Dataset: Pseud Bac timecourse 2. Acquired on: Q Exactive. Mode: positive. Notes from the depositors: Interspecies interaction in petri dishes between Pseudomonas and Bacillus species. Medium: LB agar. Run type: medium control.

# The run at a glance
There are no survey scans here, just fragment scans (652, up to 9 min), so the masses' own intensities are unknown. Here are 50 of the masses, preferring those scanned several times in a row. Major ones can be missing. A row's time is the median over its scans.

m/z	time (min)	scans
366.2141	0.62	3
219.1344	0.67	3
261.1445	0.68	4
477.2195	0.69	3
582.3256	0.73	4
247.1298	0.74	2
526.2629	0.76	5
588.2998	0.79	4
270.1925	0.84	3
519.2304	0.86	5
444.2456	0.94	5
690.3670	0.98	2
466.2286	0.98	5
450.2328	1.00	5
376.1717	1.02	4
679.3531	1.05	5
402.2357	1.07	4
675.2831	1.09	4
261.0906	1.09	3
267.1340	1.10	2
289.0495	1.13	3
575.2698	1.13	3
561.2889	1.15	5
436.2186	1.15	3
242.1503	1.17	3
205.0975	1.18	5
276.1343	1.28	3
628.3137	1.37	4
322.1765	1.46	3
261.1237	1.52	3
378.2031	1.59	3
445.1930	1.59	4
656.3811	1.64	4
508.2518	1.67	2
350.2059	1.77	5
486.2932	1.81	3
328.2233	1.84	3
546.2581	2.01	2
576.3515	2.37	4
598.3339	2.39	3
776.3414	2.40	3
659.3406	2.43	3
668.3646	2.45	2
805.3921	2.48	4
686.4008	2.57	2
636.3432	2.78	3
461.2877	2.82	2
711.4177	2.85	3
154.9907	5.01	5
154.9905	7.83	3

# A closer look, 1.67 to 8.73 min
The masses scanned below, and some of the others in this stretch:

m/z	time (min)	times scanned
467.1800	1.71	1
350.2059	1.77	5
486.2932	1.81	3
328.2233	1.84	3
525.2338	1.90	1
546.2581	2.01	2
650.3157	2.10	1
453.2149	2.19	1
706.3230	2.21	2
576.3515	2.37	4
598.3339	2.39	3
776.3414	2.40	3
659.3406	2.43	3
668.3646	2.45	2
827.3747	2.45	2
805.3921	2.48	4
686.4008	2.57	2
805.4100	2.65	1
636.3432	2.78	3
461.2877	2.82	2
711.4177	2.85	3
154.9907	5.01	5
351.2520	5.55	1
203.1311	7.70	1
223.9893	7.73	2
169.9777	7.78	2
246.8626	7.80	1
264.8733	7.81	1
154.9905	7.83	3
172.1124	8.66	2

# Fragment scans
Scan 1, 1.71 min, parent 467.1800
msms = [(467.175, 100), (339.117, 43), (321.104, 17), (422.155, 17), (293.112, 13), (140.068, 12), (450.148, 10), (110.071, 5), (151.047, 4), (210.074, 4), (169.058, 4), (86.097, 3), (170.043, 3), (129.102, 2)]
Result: Low-mass fragments fit 86.097 C5H12N+. Ranked ion formulas (unconfirmed): C23H28N2NaO7+, score 0.21.

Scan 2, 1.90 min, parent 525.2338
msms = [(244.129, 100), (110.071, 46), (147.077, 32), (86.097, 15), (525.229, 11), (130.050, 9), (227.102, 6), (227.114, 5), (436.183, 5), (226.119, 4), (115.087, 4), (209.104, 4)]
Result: Low-mass fragments fit 130.050 C5H8NO3+, 86.097 C5H12N+. Possible markers: 86.097 (leucine or isoleucine immonium).

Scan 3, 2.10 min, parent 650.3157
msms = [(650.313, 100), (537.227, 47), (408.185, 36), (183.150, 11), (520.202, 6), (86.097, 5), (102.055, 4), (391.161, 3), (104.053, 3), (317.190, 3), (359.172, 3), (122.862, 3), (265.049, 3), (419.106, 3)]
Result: C27H45N7NaO10+; most likely C27H45N7O10 as [M+Na]+. No structure assigned.
Peak formulas, by exact mass: 86.097 = C5H12N+; 102.055 = C4H8NO2+; 183.150 = C10H19N2O+; 419.106 = C17H20N2NaO9+; 520.202 = C21H31N5NaO9+; 650.313 = C27H45N7NaO10+ (precursor)

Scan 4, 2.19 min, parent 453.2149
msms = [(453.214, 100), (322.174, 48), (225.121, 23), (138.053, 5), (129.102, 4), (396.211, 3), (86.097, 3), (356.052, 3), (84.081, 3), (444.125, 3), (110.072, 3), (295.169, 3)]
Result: C19H34N4NaO5S+; most likely C19H34N4O5S as [M+Na]+. No structure assigned. Class: Polypeptides. Another ion of the same compound would help confirm this.
Peak formulas, by exact mass: 84.081 = C5H10N+; 86.097 = C5H12N+; 110.072 = C5H8N3+; 129.102 = C6H13N2O+; 138.053 = C5H9NNaO2+; 322.174 = C14H25N3NaO4+; 453.214 = C19H34N4NaO5S+ (precursor)

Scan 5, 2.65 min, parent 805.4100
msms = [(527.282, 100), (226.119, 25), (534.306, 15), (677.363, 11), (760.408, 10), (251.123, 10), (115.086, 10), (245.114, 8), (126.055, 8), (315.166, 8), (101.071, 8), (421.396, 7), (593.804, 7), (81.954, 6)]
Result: Low-mass fragments fit 115.086 C5H11N2O+, 101.071 C4H9N2O+.

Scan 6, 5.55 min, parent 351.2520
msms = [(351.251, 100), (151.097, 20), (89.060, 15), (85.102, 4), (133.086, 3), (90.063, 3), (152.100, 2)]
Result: Low-mass fragments fit 89.060 C4H9O2+, 85.102 C6H13+. Possible markers: 89.060 (polyethylene glycol unit).

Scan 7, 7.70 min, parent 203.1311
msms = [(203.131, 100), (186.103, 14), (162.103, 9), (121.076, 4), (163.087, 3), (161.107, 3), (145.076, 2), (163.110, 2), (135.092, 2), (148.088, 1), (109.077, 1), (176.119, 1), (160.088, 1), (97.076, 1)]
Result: Ion formula probably C11H15N4+.
Peak formulas, by exact mass: 97.076 = C5H9N2+; 109.077 = C6H9N2+ loss of C5H6N2; 121.076 = C7H9N2+ loss of C4H6N2; 135.092 = C8H11N2+ loss of C3H4N2; 145.076 = C9H9N2+ loss of C2H6N2; 148.088 = C8H10N3+ loss of C3H5N; 160.088 = C9H10N3+ loss of C2H5N; 161.107 = C10H13N2+ loss of CH2N2; 162.103 = C9H12N3+ loss of C2H3N; 163.110 = C9H13N3+•; 176.119 = C10H14N3+ loss of HCN; 186.103 = C11H12N3+ loss of NH3; 203.131 = C11H15N4+ (precursor)

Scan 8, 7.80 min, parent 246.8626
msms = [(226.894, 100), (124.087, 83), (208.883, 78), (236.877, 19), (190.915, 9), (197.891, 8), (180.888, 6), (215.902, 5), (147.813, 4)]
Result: Likely inorganic or metal-containing ion.

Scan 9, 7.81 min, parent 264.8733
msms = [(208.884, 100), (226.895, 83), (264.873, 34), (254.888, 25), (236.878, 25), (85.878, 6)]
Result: Likely inorganic or metal-containing ion.

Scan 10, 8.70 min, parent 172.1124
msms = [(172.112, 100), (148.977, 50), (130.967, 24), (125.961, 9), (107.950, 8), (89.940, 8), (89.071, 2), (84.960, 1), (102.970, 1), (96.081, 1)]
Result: Likely inorganic or metal-containing ion.

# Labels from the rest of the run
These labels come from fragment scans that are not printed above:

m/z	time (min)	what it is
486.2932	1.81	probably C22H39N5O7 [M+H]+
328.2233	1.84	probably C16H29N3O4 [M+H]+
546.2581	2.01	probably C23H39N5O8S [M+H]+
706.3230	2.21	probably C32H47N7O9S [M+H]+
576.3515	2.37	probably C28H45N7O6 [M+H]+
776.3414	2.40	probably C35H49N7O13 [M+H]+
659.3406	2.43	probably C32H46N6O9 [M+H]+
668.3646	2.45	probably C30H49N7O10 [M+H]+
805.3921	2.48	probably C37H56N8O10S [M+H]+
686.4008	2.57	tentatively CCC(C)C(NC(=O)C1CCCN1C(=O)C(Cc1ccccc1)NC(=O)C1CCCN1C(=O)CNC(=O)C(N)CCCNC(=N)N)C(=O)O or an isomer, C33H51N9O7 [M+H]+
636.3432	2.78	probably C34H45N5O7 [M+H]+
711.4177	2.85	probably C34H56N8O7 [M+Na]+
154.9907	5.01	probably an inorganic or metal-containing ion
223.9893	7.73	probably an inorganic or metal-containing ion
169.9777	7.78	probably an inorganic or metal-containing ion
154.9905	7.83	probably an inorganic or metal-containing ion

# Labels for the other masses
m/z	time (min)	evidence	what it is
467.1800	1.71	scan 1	unknown
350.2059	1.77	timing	probably [M+Na]+ of the molecule that gives 328.2233 (C16H29N3O4)
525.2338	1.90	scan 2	unknown
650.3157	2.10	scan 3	probably C27H45N7O10 [M+Na]+
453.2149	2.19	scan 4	probably C19H34N4O5S [M+Na]+
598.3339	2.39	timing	probably [M+Na]+ of the molecule that gives 576.3515 (C28H45N7O6)
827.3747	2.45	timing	probably [M+Na]+ of the molecule that gives 805.3921 (C37H56N8O10S)
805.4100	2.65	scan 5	unknown
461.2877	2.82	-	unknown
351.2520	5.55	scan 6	unknown
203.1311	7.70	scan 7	tentatively C11H15N4+
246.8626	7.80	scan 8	probably an inorganic or metal-containing ion
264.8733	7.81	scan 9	probably an inorganic or metal-containing ion
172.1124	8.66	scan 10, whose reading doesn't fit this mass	unknown

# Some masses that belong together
- At 1.84 min, 2 masses probably come from one molecule, C16H29N3O4: 328.2233 [M+H]+ and 350.2059 [M+Na]+.
- At 2.37 min, 2 masses probably come from one molecule, C28H45N7O6: 576.3515 [M+H]+ and 598.3339 [M+Na]+.
- At 2.48 min, 2 masses probably come from one molecule, C37H56N8O10S: 805.3921 [M+H]+ and 827.3747 [M+Na]+.